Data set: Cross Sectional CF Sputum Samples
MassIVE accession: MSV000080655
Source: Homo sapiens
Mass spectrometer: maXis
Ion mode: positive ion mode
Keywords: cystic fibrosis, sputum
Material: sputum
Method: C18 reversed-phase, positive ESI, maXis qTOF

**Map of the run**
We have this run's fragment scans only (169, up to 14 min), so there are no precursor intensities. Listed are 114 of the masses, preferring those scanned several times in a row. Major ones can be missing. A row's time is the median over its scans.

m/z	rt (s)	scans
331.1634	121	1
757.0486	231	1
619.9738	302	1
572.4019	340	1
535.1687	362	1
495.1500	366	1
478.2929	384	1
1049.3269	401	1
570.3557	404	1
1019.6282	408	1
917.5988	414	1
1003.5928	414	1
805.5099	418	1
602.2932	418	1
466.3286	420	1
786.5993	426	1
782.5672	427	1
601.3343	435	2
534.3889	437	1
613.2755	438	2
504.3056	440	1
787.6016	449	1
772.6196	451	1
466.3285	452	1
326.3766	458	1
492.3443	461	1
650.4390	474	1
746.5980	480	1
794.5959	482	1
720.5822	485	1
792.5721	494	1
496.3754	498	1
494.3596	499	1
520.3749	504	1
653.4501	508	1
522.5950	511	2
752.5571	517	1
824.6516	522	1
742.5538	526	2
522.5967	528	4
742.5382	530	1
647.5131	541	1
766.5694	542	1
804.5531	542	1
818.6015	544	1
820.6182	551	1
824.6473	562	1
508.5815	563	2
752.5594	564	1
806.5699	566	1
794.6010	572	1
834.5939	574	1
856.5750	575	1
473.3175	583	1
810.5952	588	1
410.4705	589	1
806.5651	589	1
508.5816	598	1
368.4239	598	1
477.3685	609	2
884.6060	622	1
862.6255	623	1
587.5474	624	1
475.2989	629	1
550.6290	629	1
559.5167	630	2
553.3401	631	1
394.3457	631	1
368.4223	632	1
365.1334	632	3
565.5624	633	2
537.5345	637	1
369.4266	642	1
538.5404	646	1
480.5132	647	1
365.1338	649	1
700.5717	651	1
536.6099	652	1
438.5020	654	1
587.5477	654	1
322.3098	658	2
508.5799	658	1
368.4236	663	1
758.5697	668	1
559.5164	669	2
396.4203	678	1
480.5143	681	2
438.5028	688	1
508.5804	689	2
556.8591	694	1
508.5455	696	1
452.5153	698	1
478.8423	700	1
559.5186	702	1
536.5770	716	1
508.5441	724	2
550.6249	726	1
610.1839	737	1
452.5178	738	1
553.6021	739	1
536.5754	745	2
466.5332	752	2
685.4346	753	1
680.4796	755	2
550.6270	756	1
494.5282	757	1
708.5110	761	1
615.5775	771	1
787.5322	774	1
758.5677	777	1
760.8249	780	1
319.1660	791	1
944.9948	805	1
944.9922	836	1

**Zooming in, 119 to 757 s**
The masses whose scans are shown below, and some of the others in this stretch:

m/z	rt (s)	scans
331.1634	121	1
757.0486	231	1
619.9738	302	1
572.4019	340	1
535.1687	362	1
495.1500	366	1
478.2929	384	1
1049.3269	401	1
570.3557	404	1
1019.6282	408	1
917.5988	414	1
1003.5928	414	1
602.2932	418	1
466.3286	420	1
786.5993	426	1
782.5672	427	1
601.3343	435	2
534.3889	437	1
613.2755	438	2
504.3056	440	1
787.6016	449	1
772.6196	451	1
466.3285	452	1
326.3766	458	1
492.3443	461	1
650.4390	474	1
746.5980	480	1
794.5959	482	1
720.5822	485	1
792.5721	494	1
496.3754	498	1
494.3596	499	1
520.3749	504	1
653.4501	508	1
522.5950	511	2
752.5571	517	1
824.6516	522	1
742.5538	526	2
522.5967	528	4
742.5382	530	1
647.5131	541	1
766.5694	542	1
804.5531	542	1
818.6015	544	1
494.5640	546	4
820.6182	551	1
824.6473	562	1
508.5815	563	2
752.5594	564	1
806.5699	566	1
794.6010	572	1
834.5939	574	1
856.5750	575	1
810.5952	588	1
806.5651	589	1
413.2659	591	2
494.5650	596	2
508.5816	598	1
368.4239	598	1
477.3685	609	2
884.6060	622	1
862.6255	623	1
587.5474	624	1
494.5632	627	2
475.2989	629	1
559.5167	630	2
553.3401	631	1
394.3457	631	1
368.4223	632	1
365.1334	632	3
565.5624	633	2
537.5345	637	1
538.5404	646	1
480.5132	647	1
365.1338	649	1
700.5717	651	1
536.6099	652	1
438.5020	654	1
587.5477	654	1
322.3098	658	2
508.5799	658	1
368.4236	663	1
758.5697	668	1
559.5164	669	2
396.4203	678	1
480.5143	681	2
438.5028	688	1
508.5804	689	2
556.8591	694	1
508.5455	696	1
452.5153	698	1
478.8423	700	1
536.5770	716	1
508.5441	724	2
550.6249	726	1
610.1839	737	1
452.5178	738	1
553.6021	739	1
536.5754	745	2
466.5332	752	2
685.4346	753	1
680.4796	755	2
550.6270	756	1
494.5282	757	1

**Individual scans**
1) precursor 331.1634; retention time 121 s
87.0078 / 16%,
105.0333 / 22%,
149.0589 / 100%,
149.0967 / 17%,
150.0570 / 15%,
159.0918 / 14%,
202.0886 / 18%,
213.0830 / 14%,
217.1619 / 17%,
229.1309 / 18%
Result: Small ions: 149.0967 C10H13O+, 87.0078 C3H3O3+.

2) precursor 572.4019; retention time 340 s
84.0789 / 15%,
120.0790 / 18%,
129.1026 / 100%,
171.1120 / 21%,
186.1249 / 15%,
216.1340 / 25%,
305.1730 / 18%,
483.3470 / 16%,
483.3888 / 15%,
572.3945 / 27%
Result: Small ions: 129.1026 C6H13N2O+.

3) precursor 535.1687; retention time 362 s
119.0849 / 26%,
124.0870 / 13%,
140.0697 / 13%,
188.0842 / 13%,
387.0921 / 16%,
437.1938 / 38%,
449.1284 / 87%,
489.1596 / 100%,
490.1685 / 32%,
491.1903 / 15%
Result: Likely formula C26H25F3N2O7 ([M+H]+, ion C26H26F3N2O7+).
Structure candidates for C26H25F3N2O7 [M+H]+, most likely first: CC(C)(C(=O)O)c1cc2cc(NC(=O)C3(c4ccc5c(c4)OC(F)(F)O5)CC3)c(F)cc2n1CC(O)CO 38%; something else 62%
Peak formulas, by exact mass: 119.0849 = C9H11+; 140.0697 = C7H10NO2+; 490.1685 = C25H26F2NO7+ (loss of CFN)

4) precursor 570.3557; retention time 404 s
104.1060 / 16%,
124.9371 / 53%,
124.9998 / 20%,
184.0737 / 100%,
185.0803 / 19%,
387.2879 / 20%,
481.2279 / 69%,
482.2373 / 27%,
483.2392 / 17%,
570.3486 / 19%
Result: Tentatively the lipid LPC 22:5 (C30H52NO7P, [M+H]+). Some main peaks are unassigned, so the spectrum may be mixed.

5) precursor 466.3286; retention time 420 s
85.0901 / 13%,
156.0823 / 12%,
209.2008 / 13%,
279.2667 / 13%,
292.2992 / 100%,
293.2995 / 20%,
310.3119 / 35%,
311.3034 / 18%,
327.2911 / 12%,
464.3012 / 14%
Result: Tentative composition C23H49NO6P+. A better scan would help confirm this.

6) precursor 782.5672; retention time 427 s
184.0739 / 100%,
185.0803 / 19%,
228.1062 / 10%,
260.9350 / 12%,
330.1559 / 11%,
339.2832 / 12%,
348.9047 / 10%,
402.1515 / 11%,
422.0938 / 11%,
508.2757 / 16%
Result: Likely the lipid PC 36:4 (C44H80NO8P, [M+H]+).
Peak formulas, by exact mass: 184.0739 = C5H15NO4P+; 185.0803 = C9H13O4+

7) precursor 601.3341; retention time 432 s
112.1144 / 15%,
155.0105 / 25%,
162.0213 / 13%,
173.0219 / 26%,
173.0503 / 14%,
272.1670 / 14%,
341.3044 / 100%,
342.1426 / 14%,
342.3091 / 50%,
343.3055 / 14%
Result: Tentatively the lipid LPI 18:0 (C27H53O12P, [M+H]+).
Peak formulas, by exact mass: 155.0105 = C3H8O5P+; 173.0219 = C3H10O6P+; 341.3044 = C21H41O3+

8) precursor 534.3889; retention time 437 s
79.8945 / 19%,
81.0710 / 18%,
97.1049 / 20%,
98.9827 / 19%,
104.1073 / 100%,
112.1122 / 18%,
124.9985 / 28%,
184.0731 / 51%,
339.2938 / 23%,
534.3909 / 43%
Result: Tentatively the lipid LPC O-20:2 (C28H56NO6P, [M+H]+).

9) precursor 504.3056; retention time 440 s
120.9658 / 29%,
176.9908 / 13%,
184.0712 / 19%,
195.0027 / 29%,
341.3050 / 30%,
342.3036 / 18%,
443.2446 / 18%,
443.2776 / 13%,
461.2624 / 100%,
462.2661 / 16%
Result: Likely the lipid LPE 18:0 (C23H48NO7P, [M+Na]+).
Peak formulas, by exact mass: 195.0027 = C3H9NaO6P+; 341.3050 = C21H41O3+; 461.2624 = C21H43NaO7P+ (loss of C2H5N)

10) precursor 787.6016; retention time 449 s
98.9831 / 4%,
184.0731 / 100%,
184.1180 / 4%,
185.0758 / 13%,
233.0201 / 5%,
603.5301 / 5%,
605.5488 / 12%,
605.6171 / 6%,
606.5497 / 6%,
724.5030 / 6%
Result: Tentative composition C44H85NO8P+. The selected precursor is its M+1 isotope peak.

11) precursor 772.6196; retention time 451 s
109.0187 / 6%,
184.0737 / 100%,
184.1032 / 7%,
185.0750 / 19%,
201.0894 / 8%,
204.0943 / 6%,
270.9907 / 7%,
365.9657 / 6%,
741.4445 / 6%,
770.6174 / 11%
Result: Likely formula C44H86NO7P ([M+H]+, ion C44H87NO7P+).
Peak formulas, by exact mass: 184.0737 = C5H15NO4P+; 201.0894 = C6H18O5P+

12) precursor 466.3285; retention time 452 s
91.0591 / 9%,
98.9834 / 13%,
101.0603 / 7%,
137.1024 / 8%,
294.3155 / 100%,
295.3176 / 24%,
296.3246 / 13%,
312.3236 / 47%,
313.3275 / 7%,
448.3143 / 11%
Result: Likely the lipid LPE O-18:1 (C23H48NO6P, [M+H]+).
Peak formulas, by exact mass: 98.9834 = H4O4P+; 101.0603 = C5H9O2+; 294.3155 = C20H40N+

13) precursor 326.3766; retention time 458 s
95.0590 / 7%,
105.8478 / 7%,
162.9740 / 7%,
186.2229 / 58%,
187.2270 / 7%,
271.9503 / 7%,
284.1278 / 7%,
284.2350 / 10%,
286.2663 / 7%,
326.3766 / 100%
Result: Tentatively Didecyl-dimethylammonium, CCCCCCCCCC[N+](C)(C)CCCCCCCCCC or a related isomer (C22H48N, [M]+).

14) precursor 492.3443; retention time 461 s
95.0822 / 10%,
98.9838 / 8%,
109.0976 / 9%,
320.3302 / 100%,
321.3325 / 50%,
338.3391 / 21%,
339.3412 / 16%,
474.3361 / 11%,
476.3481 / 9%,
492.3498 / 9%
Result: Likely the lipid LPE O-20:2 (C25H50NO6P, [M+H]+).
Peak formulas, by exact mass: 98.9838 = H4O4P+; 320.3302 = C22H42N+; 474.3361 = C25H49NO5P+ (loss of H2O); 492.3498 = precursor

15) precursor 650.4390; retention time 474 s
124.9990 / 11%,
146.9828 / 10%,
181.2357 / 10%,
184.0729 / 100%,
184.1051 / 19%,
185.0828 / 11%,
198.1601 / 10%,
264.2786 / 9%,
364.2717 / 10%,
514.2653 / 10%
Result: Likely the lipid PC 25:1;O (C33H64NO9P, [M+H]+).
Peak formulas, by exact mass: 124.9990 = C2H6O4P+; 184.0729 = C5H15NO4P+; 185.0828 = C12H11NO+•; 364.2717 = C18H38NO6+

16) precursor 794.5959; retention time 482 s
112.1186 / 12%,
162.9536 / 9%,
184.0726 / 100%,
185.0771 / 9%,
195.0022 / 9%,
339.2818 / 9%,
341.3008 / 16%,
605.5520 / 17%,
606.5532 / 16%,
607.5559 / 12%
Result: Tentative composition C44H86NNaO7P+. This ion alone may not settle the call.
Peak formulas, by exact mass: 195.0022 = C3H9NaO6P+

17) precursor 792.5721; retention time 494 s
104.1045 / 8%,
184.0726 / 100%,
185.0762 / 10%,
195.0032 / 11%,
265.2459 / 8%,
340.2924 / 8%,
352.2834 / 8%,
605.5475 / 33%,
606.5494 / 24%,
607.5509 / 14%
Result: Tentative composition C42H83NO10P+. A better scan would help confirm this.
Peak formulas, by exact mass: 184.0726 = C5H15NO4P+; 352.2834 = C21H38NO3+; 605.5475 = C39H73O4+

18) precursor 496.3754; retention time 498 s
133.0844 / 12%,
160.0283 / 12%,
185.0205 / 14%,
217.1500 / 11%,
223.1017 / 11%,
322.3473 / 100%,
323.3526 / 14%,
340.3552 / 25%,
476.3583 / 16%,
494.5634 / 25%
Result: Tentative composition C25H55NO6P+.
Structure candidates for C25H54NO6P [M+H]+, most likely first: 1-O-Hexadecyl-2-O-methyl-rac-glycero-3-phosphocholine, CCCCCCCCCCCCCCCCOCC(COP(=O)([O-])OCC[N+](C)(C)C)OC 10%; something else 90%
Peak formulas, by exact mass: 185.0205 = C4H10O6P+; 322.3473 = C22H44N+; 340.3552 = C22H46NO+

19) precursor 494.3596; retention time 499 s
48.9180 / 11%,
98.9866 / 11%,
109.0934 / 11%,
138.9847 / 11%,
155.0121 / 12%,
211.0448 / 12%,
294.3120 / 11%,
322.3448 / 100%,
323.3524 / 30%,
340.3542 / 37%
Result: Likely the lipid LPE O-20:1 (C25H52NO6P, [M+H]+).
Peak formulas, by exact mass: 322.3448 = C22H44N+

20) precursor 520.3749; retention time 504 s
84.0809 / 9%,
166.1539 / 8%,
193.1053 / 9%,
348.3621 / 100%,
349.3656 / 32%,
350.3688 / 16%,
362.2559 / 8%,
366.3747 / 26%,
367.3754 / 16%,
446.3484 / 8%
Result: Likely the lipid LPE O-22:2 (C27H54NO6P, [M+H]+).
Peak formulas, by exact mass: 84.0809 = C5H10N+; 348.3621 = C24H46N+; 366.3747 = C24H48NO+

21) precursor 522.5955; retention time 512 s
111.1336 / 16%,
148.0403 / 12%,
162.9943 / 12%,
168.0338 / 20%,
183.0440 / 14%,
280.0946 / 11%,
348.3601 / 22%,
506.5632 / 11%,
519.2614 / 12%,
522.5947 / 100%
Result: Tentative composition C36H76N+. Some main peaks are unassigned, so the spectrum may be mixed.

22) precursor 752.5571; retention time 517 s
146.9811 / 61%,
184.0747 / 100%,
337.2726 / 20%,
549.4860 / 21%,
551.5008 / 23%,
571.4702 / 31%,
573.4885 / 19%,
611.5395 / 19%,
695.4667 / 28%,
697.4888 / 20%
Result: Tentative composition C43H79NO7P+. Class: Glycerophospholipids.
Peak formulas, by exact mass: 184.0747 = C12H10NO+; 337.2726 = C21H37O3+; 549.4860 = C35H65O4+; 551.5008 = C35H67O4+; 571.4702 = C37H63O4+; 573.4885 = C37H65O4+; 611.5395 = C41H71O3+

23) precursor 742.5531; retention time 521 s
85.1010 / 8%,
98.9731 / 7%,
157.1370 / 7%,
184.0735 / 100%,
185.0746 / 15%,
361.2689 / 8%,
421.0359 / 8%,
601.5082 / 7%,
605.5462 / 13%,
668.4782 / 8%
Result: Small ions: 85.1010 C6H13+.

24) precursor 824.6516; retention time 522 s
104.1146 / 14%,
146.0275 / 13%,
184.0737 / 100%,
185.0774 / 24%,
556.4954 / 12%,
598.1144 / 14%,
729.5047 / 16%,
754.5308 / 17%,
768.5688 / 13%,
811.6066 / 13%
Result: Likely formula C48H90NO7P ([M+H]+, ion C48H91NO7P+).

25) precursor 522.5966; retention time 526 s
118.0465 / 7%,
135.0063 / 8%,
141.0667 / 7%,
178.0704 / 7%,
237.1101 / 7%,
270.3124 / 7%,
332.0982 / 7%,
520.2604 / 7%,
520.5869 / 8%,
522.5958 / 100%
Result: Tentative composition C36H76N+.

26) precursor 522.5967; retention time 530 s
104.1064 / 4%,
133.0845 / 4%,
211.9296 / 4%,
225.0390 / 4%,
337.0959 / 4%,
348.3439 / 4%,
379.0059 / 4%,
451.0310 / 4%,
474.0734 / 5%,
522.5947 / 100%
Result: Tentative composition C36H76N+.

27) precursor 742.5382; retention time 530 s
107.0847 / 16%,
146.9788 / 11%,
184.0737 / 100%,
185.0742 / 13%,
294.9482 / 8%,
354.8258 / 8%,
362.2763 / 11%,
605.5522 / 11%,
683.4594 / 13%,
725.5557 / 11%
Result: Tentative composition C41H77NO8P+.
Peak formulas, by exact mass: 107.0847 = C8H11+; 184.0737 = C5H15NO4P+; 605.5522 = C39H73O4+

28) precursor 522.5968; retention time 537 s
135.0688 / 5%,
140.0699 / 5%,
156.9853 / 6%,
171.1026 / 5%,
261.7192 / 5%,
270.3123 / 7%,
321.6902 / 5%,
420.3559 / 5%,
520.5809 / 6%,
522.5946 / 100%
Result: Tentative composition C36H76N+.

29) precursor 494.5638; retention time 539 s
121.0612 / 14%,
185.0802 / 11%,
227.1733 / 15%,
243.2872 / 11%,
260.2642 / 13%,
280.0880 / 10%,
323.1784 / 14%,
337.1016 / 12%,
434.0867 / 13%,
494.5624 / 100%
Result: Tentative composition C34H72N+. A better scan would help confirm this. Some main peaks are unassigned, so the spectrum may be mixed.

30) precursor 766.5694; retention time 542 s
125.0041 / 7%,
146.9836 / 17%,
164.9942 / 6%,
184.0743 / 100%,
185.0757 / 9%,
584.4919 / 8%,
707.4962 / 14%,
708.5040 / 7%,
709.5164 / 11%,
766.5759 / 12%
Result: Tentative composition C44H81NO7P+. Class: Glycerophospholipids.
Peak formulas, by exact mass: 146.9836 = C4H4O4P+; 164.9942 = C4H6O5P+; 707.4962 = C41H72O7P+ (loss of C3H9N); 709.5164 = C41H74O7P+ (loss of C3H7N); 766.5759 = precursor

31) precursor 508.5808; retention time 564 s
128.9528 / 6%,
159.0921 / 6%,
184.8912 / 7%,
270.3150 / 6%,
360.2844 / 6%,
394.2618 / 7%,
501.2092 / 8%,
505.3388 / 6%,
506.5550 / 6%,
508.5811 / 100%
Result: Tentative composition C35H74N+.

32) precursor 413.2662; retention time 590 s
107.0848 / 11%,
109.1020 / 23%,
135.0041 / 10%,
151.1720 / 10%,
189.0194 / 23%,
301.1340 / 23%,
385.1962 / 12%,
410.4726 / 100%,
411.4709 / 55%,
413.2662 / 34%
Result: Tentative composition C24H38NaO4+. A better scan would help confirm this. Some main peaks are unassigned, so the spectrum may be mixed.

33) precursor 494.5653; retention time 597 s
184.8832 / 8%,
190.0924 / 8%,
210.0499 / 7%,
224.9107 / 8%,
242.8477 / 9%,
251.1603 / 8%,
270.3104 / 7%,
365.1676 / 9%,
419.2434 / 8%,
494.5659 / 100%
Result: Tentative composition C34H72N+.

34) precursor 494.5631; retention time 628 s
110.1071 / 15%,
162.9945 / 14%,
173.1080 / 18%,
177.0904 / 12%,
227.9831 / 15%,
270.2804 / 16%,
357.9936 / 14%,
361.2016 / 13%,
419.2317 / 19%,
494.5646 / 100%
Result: Tentative composition C34H72N+. A better scan would help confirm this. Some main peaks are unassigned, so the spectrum may be mixed.

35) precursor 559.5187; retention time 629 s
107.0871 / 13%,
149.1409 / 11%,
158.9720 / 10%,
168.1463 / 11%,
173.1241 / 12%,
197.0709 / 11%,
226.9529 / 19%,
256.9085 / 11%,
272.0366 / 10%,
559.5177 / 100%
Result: Tentative composition C34H68N2NaO2+. This ion alone may not settle the call.

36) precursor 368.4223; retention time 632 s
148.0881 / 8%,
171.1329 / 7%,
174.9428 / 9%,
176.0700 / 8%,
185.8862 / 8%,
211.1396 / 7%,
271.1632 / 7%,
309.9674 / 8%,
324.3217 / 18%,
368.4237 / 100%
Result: Tentative composition C25H54N+. A better scan would help confirm this.

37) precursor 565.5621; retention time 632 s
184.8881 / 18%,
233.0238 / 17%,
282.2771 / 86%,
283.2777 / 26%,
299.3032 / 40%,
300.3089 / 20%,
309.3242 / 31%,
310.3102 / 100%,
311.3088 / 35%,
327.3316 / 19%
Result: Tentative composition C36H73N2O2+. A better scan would help confirm this.

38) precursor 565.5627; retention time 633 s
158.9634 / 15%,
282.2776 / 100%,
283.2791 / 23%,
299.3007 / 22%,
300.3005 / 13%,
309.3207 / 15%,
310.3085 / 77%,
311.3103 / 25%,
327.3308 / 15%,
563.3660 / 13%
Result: Tentative composition C36H73N2O2+. A better scan would help confirm this.
Structure candidates for C36H72N2O2 [M+H]+, most likely first: N-[2-(hexadecanoylamino)ethyl]octadecanamide, CCCCCCCCCCCCCCCCCC(=O)NCCNC(=O)CCCCCCCCCCCCCCC 25%; N-[4-(hexadecanoylamino)butyl]hexadecanamide, CCCCCCCCCCCCCCCC(=O)NCCCCNC(=O)CCCCCCCCCCCCCCC 16%; N-[3-(hexadecanoylamino)butyl]hexadecanamide, CCCCCCCCCCCCCCCC(=O)NCCC(C)NC(=O)CCCCCCCCCCCCCCC 3%; something else 56%
Peak formulas, by exact mass: 282.2776 = C18H36NO+; 310.3085 = C20H40NO+

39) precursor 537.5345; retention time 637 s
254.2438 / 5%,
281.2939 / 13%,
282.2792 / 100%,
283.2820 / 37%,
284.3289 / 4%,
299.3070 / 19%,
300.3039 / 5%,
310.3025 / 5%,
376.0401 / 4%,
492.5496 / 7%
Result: Likely formula C34H68N2O2 ([M+H]+, ion C34H69N2O2+). A better scan would help confirm this.
Structure candidates for C34H68N2O2 [M+H]+, most likely first: N-[2-(hexadecanoylamino)ethyl]hexadecanamide, CCCCCCCCCCCCCCCC(=O)NCCNC(=O)CCCCCCCCCCCCCCC 21%; 2-hexyl-N-[2-(2-hexyldecanoylamino)ethyl]decanamide, CCCCCCCCC(CCCCCC)C(=O)NCCNC(=O)C(CCCCCC)CCCCCCCC 4%; something else 75%
Peak formulas, by exact mass: 281.2939 = C18H37N2+; 282.2792 = C18H36NO+; 299.3070 = C18H39N2O+

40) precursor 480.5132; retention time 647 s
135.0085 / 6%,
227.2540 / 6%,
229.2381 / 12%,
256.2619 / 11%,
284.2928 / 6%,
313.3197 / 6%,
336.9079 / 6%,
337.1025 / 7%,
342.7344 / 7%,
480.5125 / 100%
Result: Tentative composition C32H66NO+.

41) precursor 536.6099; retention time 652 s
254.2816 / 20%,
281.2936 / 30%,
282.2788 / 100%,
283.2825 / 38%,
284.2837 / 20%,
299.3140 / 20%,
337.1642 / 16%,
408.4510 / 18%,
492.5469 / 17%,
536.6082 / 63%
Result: Unknown.

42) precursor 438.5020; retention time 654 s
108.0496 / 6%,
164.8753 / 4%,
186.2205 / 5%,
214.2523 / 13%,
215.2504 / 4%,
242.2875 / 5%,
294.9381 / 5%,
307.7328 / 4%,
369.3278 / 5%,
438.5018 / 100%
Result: Tentative composition C30H64N+.

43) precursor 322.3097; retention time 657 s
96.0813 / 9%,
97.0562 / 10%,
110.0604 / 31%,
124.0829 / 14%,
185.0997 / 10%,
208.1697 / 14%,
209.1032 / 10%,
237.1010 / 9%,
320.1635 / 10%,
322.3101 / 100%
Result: Tentative composition C21H40NO+.

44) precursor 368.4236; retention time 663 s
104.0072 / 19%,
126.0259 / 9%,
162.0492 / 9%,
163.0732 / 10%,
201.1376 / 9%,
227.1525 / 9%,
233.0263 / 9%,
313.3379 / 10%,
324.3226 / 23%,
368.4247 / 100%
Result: Tentative composition C25H54N+. A better scan would help confirm this.

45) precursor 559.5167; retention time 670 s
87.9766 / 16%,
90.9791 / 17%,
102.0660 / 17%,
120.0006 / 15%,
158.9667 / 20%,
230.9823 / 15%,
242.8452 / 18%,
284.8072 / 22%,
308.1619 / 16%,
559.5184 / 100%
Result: Tentative composition C34H68N2NaO2+. This ion alone may not settle the call. Some main peaks are unassigned, so the spectrum may be mixed.

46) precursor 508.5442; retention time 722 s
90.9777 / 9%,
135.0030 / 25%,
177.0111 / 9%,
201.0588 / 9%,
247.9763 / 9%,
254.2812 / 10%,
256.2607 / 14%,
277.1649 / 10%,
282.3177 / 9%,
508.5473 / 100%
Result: Tentative composition C34H70NO+. A better scan would help confirm this.

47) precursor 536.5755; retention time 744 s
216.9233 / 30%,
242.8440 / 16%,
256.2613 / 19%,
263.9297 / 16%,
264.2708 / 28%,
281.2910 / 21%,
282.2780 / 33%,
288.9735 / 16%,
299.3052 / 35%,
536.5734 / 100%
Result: Tentative composition C36H74NO+. Some main peaks are unassigned, so the spectrum may be mixed.

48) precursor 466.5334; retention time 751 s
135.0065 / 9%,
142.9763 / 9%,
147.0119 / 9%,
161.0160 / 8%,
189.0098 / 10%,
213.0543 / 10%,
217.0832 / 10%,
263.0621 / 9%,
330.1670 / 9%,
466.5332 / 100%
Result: Tentative composition C32H68N+. A better scan would help confirm this.

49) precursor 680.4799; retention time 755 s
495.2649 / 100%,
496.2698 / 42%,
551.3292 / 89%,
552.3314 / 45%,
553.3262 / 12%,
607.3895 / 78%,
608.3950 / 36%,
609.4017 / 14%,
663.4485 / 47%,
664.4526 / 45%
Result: Tentative composition C42H67NO4P+.
Peak formulas, by exact mass: 495.2649 = C30H40O4P+; 551.3292 = C34H48O4P+; 607.3895 = C38H56O4P+ (loss of C4H11N); 664.4526 = C41H63NO4P+ (loss of CH4)

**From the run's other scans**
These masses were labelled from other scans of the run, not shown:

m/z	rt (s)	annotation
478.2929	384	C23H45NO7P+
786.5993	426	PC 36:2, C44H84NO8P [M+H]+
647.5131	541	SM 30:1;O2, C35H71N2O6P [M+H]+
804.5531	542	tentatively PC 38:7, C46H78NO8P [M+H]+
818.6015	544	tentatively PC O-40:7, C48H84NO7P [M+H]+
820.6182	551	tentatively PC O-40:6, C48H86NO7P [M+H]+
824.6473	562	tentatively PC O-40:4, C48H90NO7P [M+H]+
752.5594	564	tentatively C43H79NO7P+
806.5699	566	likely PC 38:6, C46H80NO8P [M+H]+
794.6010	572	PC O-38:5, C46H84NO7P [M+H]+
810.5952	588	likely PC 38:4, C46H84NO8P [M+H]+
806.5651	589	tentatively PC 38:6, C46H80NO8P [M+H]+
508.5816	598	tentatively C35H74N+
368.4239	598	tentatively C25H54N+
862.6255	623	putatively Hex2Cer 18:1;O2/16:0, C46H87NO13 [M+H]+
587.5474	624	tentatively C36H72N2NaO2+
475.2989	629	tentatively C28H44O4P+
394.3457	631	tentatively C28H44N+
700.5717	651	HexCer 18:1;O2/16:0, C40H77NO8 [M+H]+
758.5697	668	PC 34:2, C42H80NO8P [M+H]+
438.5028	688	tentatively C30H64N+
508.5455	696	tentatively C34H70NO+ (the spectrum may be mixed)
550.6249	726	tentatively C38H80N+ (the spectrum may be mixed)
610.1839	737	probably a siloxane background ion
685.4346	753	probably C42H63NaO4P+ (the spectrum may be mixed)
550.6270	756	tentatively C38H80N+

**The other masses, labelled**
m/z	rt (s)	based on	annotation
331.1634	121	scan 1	no label
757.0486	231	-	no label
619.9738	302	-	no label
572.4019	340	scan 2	no label
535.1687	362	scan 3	probably C26H25F3N2O7 [M+H]+
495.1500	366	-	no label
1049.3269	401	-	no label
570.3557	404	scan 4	tentatively LPC 22:5, C30H52NO7P [M+H]+ (the spectrum may be mixed)
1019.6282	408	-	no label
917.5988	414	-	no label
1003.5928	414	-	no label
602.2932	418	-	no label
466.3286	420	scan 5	tentatively C23H49NO6P+
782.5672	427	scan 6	likely PC 36:4, C44H80NO8P [M+H]+
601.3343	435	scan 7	tentatively LPI 18:0, C27H53O12P [M+H]+
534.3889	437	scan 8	tentatively LPC O-20:2, C28H56NO6P [M+H]+
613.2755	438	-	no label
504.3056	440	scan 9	likely LPE 18:0, C23H48NO7P [M+Na]+
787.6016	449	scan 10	perhaps an isotope peak of C44H85NO8P+
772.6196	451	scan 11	probably C44H86NO7P [M+H]+
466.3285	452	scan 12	likely LPE O-18:1, C23H48NO6P [M+H]+
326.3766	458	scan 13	tentatively Didecyl-dimethylammonium or an isomer, C22H48N [M]+, usually a lab contaminant
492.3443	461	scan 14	likely LPE O-20:2, C25H50NO6P [M+H]+
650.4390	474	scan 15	likely PC 25:1;O, C33H64NO9P [M+H]+
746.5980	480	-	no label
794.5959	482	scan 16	tentatively C44H86NNaO7P+
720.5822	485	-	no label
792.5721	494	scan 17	tentatively C42H83NO10P+
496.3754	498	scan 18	tentatively C25H55NO6P+
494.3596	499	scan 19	likely LPE O-20:1, C25H52NO6P [M+H]+
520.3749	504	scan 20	likely LPE O-22:2, C27H54NO6P [M+H]+
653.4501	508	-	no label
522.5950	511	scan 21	tentatively C36H76N+ (the spectrum may be mixed)
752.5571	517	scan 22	tentatively C43H79NO7P+
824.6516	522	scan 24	probably C48H90NO7P [M+H]+
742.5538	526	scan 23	no label
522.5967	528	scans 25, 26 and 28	tentatively C36H76N+
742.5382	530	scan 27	tentatively C41H77NO8P+
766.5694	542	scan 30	tentatively C44H81NO7P+
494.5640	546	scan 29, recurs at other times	tentatively C34H72N+ (the spectrum may be mixed) (perhaps background, or a peak's tail)
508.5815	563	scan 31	tentatively C35H74N+
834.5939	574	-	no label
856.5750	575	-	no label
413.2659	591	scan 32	tentatively C24H38NaO4+ (the spectrum may be mixed)
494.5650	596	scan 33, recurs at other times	tentatively C34H72N+ (perhaps background, or a peak's tail)
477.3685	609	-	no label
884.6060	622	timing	probably [M+Na]+ of the molecule that gives 862.6255 (putatively Hex2Cer 18:1;O2/16:0)
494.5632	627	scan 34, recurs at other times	tentatively C34H72N+ (the spectrum may be mixed) (perhaps background, or a peak's tail)
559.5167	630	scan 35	tentatively C34H68N2NaO2+
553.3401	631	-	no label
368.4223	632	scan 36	tentatively C25H54N+
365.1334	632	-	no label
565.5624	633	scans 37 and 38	tentatively C36H73N2O2+
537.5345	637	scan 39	probably C34H68N2O2 [M+H]+
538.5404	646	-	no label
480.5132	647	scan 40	tentatively C32H66NO+
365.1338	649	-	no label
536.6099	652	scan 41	no label
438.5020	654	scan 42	tentatively C30H64N+
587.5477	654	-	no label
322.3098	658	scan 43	tentatively C21H40NO+
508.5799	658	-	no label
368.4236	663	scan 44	tentatively C25H54N+
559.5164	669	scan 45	tentatively C34H68N2NaO2+ (the spectrum may be mixed)
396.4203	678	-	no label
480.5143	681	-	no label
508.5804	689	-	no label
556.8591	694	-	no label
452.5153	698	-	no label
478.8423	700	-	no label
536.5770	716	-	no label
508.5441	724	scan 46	tentatively C34H70NO+
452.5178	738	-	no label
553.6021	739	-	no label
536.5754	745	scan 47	tentatively C36H74NO+ (the spectrum may be mixed)
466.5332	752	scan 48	tentatively C32H68N+
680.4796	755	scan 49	tentatively C42H67NO4P+
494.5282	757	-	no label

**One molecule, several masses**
- At 623 s, 2 masses probably come from one molecule, putatively Hex2Cer 18:1;O2/16:0 (C46H87NO13): 862.6255 [M+H]+ and 884.6060 [M+Na]+.